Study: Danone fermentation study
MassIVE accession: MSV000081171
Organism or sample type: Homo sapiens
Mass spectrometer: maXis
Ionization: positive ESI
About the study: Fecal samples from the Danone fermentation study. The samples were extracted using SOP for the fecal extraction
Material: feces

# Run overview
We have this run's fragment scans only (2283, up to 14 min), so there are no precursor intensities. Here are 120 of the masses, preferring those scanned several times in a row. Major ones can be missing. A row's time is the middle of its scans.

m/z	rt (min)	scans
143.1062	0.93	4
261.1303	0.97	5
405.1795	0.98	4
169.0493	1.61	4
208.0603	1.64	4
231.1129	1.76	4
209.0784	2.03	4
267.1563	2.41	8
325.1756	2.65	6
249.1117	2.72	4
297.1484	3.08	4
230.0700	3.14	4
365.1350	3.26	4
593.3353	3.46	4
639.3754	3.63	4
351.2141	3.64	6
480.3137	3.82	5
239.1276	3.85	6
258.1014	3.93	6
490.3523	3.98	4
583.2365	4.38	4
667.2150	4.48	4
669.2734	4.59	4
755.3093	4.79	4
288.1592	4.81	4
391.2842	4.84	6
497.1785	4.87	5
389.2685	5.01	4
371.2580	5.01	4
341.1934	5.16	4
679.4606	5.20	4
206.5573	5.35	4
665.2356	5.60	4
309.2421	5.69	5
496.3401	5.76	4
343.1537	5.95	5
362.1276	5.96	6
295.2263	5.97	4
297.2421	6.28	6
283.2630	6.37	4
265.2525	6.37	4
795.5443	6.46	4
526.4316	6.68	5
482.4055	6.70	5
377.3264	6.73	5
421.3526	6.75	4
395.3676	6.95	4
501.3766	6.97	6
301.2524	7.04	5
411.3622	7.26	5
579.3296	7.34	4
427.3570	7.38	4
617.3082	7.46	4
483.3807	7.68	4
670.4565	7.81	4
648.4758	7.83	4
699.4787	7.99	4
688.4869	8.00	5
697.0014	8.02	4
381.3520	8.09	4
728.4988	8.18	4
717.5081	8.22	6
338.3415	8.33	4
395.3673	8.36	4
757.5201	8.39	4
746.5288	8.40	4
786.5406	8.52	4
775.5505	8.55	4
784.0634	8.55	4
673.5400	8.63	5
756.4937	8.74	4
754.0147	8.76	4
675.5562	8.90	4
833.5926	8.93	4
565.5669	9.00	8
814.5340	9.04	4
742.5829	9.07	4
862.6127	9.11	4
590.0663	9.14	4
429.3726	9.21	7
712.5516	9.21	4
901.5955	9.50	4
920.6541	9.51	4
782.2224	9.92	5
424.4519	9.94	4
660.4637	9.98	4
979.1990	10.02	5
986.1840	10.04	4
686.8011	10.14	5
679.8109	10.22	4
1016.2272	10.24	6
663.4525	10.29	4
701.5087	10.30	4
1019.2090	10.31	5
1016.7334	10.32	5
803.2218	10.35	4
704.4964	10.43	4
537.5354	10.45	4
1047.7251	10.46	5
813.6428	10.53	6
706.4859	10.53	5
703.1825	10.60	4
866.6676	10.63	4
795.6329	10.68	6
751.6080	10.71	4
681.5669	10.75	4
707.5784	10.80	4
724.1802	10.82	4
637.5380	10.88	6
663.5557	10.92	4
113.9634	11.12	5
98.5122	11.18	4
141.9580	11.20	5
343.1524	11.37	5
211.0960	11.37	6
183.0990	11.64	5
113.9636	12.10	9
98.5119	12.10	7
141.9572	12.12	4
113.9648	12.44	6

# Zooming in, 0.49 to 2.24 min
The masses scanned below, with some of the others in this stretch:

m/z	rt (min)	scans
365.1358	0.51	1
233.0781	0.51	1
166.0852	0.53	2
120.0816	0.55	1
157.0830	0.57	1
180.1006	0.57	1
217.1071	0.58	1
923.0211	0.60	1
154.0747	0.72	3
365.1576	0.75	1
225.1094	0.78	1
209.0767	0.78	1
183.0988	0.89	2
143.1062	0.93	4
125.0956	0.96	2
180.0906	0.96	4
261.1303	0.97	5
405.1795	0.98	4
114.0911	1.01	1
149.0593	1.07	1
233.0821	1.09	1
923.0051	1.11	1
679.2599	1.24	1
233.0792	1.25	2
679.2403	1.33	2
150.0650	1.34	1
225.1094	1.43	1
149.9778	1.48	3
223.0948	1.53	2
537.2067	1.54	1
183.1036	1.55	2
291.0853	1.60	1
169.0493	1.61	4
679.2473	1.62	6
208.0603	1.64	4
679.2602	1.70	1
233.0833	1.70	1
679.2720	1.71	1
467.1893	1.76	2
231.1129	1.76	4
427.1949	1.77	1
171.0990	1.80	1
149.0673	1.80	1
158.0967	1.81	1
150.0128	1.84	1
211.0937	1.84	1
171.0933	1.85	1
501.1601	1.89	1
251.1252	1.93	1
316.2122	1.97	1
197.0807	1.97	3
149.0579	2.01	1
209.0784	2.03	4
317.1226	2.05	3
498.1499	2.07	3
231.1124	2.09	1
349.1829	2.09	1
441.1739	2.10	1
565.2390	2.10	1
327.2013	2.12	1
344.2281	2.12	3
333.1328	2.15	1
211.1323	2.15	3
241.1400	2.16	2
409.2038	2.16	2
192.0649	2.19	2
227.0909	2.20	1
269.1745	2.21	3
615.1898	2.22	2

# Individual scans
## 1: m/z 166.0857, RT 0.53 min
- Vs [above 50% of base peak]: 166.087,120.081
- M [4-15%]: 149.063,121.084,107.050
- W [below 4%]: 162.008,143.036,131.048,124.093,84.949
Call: [M+H]+, C9H11NO2, NC(Cc1ccccc1)C(=O)O, Phenylalanine [level 2].
Peak assignments:
- 107.050 C7H7O+ loss of C2H5NO
- 120.081 C8H10N+ loss of CH2O2
- 131.048 C9H7O+ loss of H2O + NH3
- 166.087 C9H12NO2+ precursor

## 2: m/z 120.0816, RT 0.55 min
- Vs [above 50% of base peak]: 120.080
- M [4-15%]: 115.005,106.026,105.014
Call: Ion formula C8H10N+; adduct and structure open. A better scan would help confirm this.

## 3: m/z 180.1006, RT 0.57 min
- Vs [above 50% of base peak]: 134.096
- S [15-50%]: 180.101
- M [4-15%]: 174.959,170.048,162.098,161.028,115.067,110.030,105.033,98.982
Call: C10H14NO2+; most likely C10H13NO2 as [M+H]+. No structure assigned.
Peak assignments:
- 105.033 C7H5O+ loss of C3H9NO
- 134.096 C9H12N+ loss of CH2O2
- 180.101 C10H14NO2+ precursor

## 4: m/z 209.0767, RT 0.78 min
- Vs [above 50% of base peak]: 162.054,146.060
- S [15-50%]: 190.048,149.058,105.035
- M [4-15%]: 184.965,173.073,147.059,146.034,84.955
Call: Ion formula probably C9H14NaO4+. A better scan would help confirm this. Much of the strong signal is not assigned to this ion.

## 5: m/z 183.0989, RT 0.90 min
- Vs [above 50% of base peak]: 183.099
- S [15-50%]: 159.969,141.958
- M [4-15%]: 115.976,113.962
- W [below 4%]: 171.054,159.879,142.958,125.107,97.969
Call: Reads as inorganic or metal-containing ion. A better scan would help confirm this.

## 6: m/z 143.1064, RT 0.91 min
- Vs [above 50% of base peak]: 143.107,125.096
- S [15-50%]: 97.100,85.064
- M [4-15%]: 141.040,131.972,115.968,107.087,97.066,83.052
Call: C8H15O2+; most likely C8H14O2 as [M+H]+. No structure assigned.
Chance of each structure for C8H14O2 [M+H]+:
- 4-butyloxolan-2-one, CCCCC1COC(=O)C1: 0.05
- 4-methyl-4,5,6,7-tetrahydro-3H-dioxonine, CC1CCCC=COOC1: 0.04
- 2,2-dimethyl-4-methylidene-1,3-dioxepane, C=C1CCCOC(C)(C)O1: 0.04
- other: 0.87
Peak assignments:
- 85.064 C5H9O+ loss of C3H6O
- 97.100 C7H13+ loss of CH2O2
- 107.087 C8H11+ loss of 2 H2O
- 125.096 C8H13O+ loss of H2O
- 143.107 C8H15O2+ precursor

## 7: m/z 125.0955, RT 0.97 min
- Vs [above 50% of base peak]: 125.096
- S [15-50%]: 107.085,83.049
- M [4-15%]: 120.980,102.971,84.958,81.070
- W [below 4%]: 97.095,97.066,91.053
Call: Appears at about the same time as scan 6, and together they fit one molecule, C8H14O2, as [M+H]+ there and [M+H-H2O]+ here. That would make the ion C8H13O+.
Chance of each structure for C8H12O [M+H]+:
- 3-propan-2-ylidenecyclopentan-1-one, CC(C)=C1CCC(=O)C1: 0.05
- 3,5-Dimethyl-2-cyclohexen-1-one, CC1=CC(=O)CC(C)C1: 0.04
- 2,4-dimethylcyclohex-2-en-1-one, CC1=CC(C)CCC1=O: 0.04
- 1-(5-methylcyclopenten-1-yl)ethanone, CC(=O)C1=CCCC1C: 0.03
- 2,3-Dimethyl-2-cyclohexen-1-one, CC1=C(C)C(=O)CCC1: 0.03
- other: 0.81
Peak assignments:
- 81.070 C6H9+ loss of C2H4O
- 83.049 C5H7O+ loss of C3H6
- 91.053 C7H7+
- 97.066 C6H9O+ loss of C2H4
- 107.085 C8H11+ loss of H2O
- 125.096 C8H13O+ precursor

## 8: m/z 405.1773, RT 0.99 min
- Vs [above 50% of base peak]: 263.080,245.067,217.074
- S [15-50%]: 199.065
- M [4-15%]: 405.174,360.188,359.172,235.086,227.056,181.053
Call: Ion formula probably C22H26N2NaO4+. A better scan would help confirm this.
Peak assignments:
- 227.056 C14H8N2Na+ loss of C8H18O4
- 245.067 C14H10N2NaO+ loss of C8H16O3
- 359.172 C21H24N2NaO2+ loss of CH2O2
- 405.174 C22H26N2NaO4+ precursor

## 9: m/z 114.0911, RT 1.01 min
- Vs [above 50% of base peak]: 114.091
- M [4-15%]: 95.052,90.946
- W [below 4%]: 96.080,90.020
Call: C6H12NO+; most likely C6H11NO as [M+H]+. No structure assigned.

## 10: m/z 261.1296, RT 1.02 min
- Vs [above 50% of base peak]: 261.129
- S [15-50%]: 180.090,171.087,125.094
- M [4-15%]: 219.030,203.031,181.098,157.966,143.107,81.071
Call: Ion formula probably C10H22NaO6+. Another ion of the same compound would help confirm this.

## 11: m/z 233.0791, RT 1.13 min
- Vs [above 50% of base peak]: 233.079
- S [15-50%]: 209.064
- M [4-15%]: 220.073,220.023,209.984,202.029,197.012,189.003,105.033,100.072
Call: Ion formula probably C13H13O4+. A better scan would help confirm this.

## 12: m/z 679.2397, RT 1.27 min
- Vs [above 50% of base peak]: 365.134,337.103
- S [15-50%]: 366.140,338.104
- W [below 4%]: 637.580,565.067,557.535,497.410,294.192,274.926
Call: C35H35N8O5S+; most likely C35H34N8O5S as [M+H]+. No structure assigned. A better scan would help confirm this.
Chance of each structure for C35H34N8O5S [M+H]+:
- [C-]#[N+]C(=Cc1cc2c(s1)-c1ccc(N(C)CCOC(=O)NCc3ccc(COc4nc(N)nc5nc[nH]c45)cc3)cc1C2(C)C)C(=O)OC: 0.20
- COC(=O)C(C#N)=Cc1cc2c(s1)-c1ccc(N(C)CCOC(=O)NCc3ccc(COc4nc(N)nc5nc[nH]c45)cc3)cc1C2(C)C: 0.09
- other: 0.71

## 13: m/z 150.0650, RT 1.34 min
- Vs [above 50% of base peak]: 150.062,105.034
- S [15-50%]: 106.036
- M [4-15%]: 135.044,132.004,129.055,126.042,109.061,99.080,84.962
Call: Ion formula C7H8N3O+; adduct and structure open. A better scan would help confirm this.

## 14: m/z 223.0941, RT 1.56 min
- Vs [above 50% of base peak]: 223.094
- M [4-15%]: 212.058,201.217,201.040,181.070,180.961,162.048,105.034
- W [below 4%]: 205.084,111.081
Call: Ion formula probably C10H16NaO4+. A better scan would help confirm this.

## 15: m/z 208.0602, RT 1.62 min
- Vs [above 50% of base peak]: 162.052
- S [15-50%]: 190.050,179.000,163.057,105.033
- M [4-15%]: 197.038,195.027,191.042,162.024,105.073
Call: Ion formula C10H10NO4+; adduct and structure open. A better scan would help confirm this.

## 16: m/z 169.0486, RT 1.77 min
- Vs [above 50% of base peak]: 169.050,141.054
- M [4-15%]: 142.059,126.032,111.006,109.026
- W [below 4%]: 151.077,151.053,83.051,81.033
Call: C8H9O4+; most likely C8H8O4 as [M+H]+. No structure assigned. A better scan would help confirm this.
Peak assignments:
- 81.033 C5H5O+ loss of C3H4O3
- 141.054 C7H9O3+ loss of CO
- 169.050 C8H9O4+ precursor

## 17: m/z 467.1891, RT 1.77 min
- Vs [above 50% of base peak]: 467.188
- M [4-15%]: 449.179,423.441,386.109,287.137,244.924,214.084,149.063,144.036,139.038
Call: Ion formula probably C21H32NaO10+. A better scan would help confirm this.

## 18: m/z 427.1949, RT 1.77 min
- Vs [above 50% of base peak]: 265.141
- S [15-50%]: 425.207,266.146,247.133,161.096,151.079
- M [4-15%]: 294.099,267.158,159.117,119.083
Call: C21H31O9+; most likely C21H30O9 as [M+H]+. No structure assigned. A better scan would help confirm this.
Peak assignments:
- 159.117 C12H15+
- 161.096 C11H13O+
- 247.133 C15H19O3+ loss of C6H12O6
- 265.141 C15H21O4+ loss of C6H10O5
- 267.158 C15H23O4+ loss of C6H8O5

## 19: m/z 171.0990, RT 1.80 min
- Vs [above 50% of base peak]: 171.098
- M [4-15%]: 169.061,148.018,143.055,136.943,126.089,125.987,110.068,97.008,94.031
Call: Ion formula probably C7H16NaO3+. A better scan would help confirm this.

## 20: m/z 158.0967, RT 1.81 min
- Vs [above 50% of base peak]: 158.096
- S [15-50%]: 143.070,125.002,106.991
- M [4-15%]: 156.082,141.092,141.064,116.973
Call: Ion formula C11H12N+; adduct and structure open. A better scan would help confirm this.

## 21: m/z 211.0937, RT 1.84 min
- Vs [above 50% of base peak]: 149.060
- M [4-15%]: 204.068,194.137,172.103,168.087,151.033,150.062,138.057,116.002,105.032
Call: Ion formula probably C9H16NaO4+. A better scan would help confirm this.

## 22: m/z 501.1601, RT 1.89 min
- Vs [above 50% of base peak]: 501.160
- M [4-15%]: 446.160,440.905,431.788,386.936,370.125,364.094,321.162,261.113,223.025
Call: Ion formula probably C20H30NaO13+. A better scan would help confirm this.

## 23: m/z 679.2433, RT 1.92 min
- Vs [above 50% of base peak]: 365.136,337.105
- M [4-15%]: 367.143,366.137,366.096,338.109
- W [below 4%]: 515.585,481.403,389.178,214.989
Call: Ion formula probably C35H35N8O5S+. A better scan would help confirm this.
Chance of each structure for C35H34N8O5S [M+H]+:
- [C-]#[N+]C(=Cc1cc2c(s1)-c1ccc(N(C)CCOC(=O)NCc3ccc(COc4nc(N)nc5nc[nH]c45)cc3)cc1C2(C)C)C(=O)OC: 0.19
- COC(=O)C(C#N)=Cc1cc2c(s1)-c1ccc(N(C)CCOC(=O)NCc3ccc(COc4nc(N)nc5nc[nH]c45)cc3)cc1C2(C)C: 0.10
- other: 0.71

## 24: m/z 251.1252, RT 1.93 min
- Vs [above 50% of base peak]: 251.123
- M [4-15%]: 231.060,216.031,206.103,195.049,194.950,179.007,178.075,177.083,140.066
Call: Ion formula probably C12H20NaO4+. A better scan would help confirm this.

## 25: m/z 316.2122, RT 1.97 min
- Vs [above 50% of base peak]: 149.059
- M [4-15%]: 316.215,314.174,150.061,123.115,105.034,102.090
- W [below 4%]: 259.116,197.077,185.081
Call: Ion formula probably C16H30NO5+. A better scan would help confirm this.
Peak assignments:
- 102.090 C5H12NO+
- 105.034 C7H5O+
- 149.059 C9H9O2+

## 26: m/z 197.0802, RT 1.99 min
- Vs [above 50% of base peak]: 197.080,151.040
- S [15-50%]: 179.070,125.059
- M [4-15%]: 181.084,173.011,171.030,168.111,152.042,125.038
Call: C10H13O4+; most likely C10H12O4 as [M+H]+. No structure assigned. Class: Organooxygen compounds. A better scan would help confirm this.
Chance of each structure for C10H12O4 [M+H]+:
- beta-Hydroxypropiovanillone, COc1cc(C(=O)CCO)ccc1O: 0.11
- other: 0.89
Peak assignments:
- 125.059 C7H9O2+ loss of C3H4O2
- 151.040 C8H7O3+ loss of C2H6O
- 179.070 C10H11O3+ loss of H2O
- 197.080 C10H13O4+ precursor

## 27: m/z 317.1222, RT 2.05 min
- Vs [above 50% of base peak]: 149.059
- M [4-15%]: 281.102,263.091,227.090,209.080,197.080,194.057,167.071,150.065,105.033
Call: Ion formula probably C14H21O8+. May be an in-source fragment.
Peak assignments:
- 105.033 C7H5O+
- 149.059 C9H9O2+ loss of C5H12O6
- 167.071 C9H11O3+ loss of C5H10O5
- 197.080 C10H13O4+ loss of C4H8O4
- 209.080 C11H13O4+ loss of C3H8O4
- 227.090 C11H15O5+ loss of C3H6O3
- 263.091 C14H15O5+ loss of 3 H2O
- 281.102 C14H17O6+ loss of 2 H2O

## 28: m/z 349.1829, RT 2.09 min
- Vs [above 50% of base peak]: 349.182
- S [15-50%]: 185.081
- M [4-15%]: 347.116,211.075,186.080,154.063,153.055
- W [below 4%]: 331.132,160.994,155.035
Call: Tentatively heptaethylene glycol, OCCOCCOCCOCCOCCOCCOCCO (C14H30O8, [M+Na]+). Another ion of the same compound would help confirm this.
Peak assignments:
- 153.055 C8H9O3+
- 155.035 C7H7O4+
- 185.081 C9H13O4+
- 349.182 C14H30NaO8+ precursor

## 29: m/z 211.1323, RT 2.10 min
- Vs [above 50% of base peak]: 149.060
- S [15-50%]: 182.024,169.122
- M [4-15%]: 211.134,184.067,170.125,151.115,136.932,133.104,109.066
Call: Ion formula probably C12H19O3+.
Chance of each structure for C12H18O3 [M+H]+:
- Jasmonic acid, CCC=CCC1C(=O)CCC1CC(=O)O: 0.07
- C=C1C(=O)CCC(C)(C)C1COC(C)=O: 0.04
- CC(=O)OC1OC=C(C)C2CCC(C)C12: 0.03
- other: 0.86
Peak assignments:
- 149.060 C9H9O2+
- 169.122 C10H17O2+ loss of C2H2O
- 211.134 C12H19O3+ precursor

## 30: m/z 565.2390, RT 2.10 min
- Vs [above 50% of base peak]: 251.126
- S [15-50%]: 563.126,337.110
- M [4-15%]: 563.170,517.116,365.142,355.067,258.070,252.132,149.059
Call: Ion formula probably C30H38NaO9+. A better scan would help confirm this.
Chance of each structure for C30H38O9 [M+Na]+:
- 7-Deacetoxy-7-Oxokhivorin, CC(=O)OC1CC(OC(C)=O)C2(C)C(CC(=O)C3(C)C2CCC2(C)C(c4ccoc4)OC(=O)C4OC423)C1(C)C: 0.16
- other: 0.84
Peak assignments:
- 149.059 C9H9O2+

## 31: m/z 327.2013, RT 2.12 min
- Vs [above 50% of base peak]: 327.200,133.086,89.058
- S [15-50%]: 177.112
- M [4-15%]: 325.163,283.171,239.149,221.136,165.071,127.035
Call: Elutes with scan 28, and the two masses fit one molecule, C14H30O8, as [M+Na]+ there and [M+H]+ here. Likely heptaethylene glycol, OCCOCCOCCOCCOCCOCCOCCO (C14H30O8, [M+H]+).
Chance of each structure for C14H30O8 [M+H]+:
- heptaethylene glycol, OCCOCCOCCOCCOCCOCCOCCO: 0.88
- other: 0.12
Peak assignments:
- 89.058 C4H9O2+ (*CCOCCO)
- 133.086 C6H13O3+ (*CCOCCOCCO)
- 177.112 C8H17O4+ (*CCOCCOCCOCCO)
- 221.136 C10H21O5+ (*CCOCCOCCOCCOCCO)
- 239.149 C10H23O6+ (*OCCOCCOCCOCCOCCO)
- 327.200 C14H31O8+ precursor

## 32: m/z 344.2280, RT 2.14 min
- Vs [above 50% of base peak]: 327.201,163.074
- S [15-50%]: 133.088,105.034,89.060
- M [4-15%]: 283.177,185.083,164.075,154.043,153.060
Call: Elutes with scan 31, and together they fit one molecule, C14H30O8, as [M+H]+ there and [M+NH4]+ here. So this ion is probably C14H34NO8+.
Peak assignments:
- 89.060 C4H9O2+
- 105.034 C7H5O+
- 163.074 C10H11O2+
- 283.177 C12H27O7+ loss of C2H7NO
- 327.201 C14H31O8+ loss of NH3

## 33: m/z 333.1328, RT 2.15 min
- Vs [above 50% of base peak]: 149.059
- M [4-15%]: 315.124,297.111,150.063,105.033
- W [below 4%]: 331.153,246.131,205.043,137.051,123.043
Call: Ion formula probably C18H21O6+. Another ion of the same compound would help confirm this.
Peak assignments:
- 105.033 C7H5O+
- 149.059 C9H9O2+ loss of C9H12O4
- 297.111 C18H17O4+ loss of 2 H2O
- 315.124 C18H19O5+ loss of H2O

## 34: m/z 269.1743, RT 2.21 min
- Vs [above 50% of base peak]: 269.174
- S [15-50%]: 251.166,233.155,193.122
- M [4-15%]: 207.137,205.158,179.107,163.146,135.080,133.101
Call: C15H25O4+; most likely C15H24O4 as [M+H]+. No structure assigned.
Chance of each structure for C15H24O4 [M+H]+:
- Deoxydihydro-artemisinin, CC1CCC2C(C)C(O)OC3OC4(C)CCC1C32O4: 0.10
- CC1CCC2C(C)COC3OC4(C)CCC1C32OO4: 0.03
- other: 0.87
Peak assignments:
- 133.101 C10H13+ loss of C5H12O4
- 135.080 C9H11O+ loss of C6H14O3
- 163.146 C12H19+ loss of C3H6O4
- 179.107 C11H15O2+ loss of C4H10O2
- 193.122 C12H17O2+ loss of C3H8O2
- 205.158 C14H21O+ loss of CH2O2 + H2O
- 207.137 C13H19O2+ loss of C2H6O2
- 233.155 C15H21O2+ loss of 2 H2O
- 251.166 C15H23O3+ loss of H2O
- 269.174 C15H25O4+ precursor

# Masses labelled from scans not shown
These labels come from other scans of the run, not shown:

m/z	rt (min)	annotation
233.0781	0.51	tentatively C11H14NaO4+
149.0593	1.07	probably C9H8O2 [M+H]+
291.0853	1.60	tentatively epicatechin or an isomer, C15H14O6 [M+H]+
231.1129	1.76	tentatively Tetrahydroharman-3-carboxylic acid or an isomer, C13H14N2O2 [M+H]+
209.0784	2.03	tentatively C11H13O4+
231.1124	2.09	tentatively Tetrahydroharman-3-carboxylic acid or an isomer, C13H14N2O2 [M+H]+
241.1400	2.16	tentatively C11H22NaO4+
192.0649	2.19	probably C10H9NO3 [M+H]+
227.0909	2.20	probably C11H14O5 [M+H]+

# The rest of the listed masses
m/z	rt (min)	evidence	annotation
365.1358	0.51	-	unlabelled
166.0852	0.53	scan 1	putatively Phenylalanine, C9H11NO2 [M+H]+
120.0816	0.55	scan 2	probably C8H10N+
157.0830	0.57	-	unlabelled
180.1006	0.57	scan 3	probably C10H13NO2 [M+H]+
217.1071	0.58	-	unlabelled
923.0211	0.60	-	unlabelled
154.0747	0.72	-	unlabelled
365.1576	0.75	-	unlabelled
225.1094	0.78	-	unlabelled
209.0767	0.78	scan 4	tentatively C9H14NaO4+ (the spectrum may be mixed)
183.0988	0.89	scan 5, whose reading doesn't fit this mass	unlabelled
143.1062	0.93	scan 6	probably C8H14O2 [M+H]+
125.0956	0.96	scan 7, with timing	probably [M+H-H2O]+ of the molecule that gives 143.1062 (C8H14O2)
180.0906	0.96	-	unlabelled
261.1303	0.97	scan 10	tentatively C10H22NaO6+
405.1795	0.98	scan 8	tentatively C22H26N2NaO4+
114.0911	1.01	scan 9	probably C6H11NO [M+H]+
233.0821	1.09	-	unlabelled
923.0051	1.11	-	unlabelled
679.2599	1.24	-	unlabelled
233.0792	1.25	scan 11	tentatively C13H13O4+
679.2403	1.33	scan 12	probably C35H34N8O5S [M+H]+
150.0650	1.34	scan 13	probably C7H8N3O+
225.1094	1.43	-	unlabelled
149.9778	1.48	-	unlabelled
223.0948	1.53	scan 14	tentatively C10H16NaO4+
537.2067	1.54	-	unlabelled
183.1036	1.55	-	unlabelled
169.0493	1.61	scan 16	probably C8H8O4 [M+H]+
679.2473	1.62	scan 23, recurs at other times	tentatively C35H35N8O5S+ (perhaps background, or a peak's tail)
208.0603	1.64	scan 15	probably C10H10NO4+
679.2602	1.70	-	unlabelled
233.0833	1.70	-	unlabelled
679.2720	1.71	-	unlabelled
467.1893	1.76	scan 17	tentatively C21H32NaO10+
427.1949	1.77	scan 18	probably C21H30O9 [M+H]+
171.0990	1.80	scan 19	tentatively C7H16NaO3+
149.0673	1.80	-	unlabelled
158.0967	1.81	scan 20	probably C11H12N+
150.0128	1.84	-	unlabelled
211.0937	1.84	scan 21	tentatively C9H16NaO4+
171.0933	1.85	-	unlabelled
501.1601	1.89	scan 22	tentatively C20H30NaO13+
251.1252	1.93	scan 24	tentatively C12H20NaO4+
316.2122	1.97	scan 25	tentatively C16H30NO5+
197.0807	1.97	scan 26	probably C10H12O4 [M+H]+
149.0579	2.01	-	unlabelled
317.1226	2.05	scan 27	tentatively C14H21O8+
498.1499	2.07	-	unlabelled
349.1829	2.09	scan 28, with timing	probably [M+Na]+ of the molecule that gives 327.2013 (likely heptaethylene glycol), usually a lab contaminant
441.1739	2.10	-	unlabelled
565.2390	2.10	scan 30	tentatively C30H38NaO9+
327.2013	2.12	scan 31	likely heptaethylene glycol, C14H30O8 [M+H]+, usually a lab contaminant
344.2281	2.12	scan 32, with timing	probably [M+NH4]+ of the molecule that gives 327.2013 (likely heptaethylene glycol), usually a lab contaminant
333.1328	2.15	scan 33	tentatively C18H21O6+
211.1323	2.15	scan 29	tentatively C12H19O3+
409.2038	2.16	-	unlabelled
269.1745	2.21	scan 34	probably C15H24O4 [M+H]+
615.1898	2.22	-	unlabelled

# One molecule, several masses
- At 0.93 min, 2 masses probably come from one molecule, C8H14O2: 143.1062 [M+H]+ and 125.0956 [M+H-H2O]+.
- At 2.12 min, 3 masses probably come from one molecule, likely heptaethylene glycol (C14H30O8), usually a lab contaminant: 327.2013 [M+H]+, 349.1829 [M+Na]+ and 344.2281 [M+NH4]+.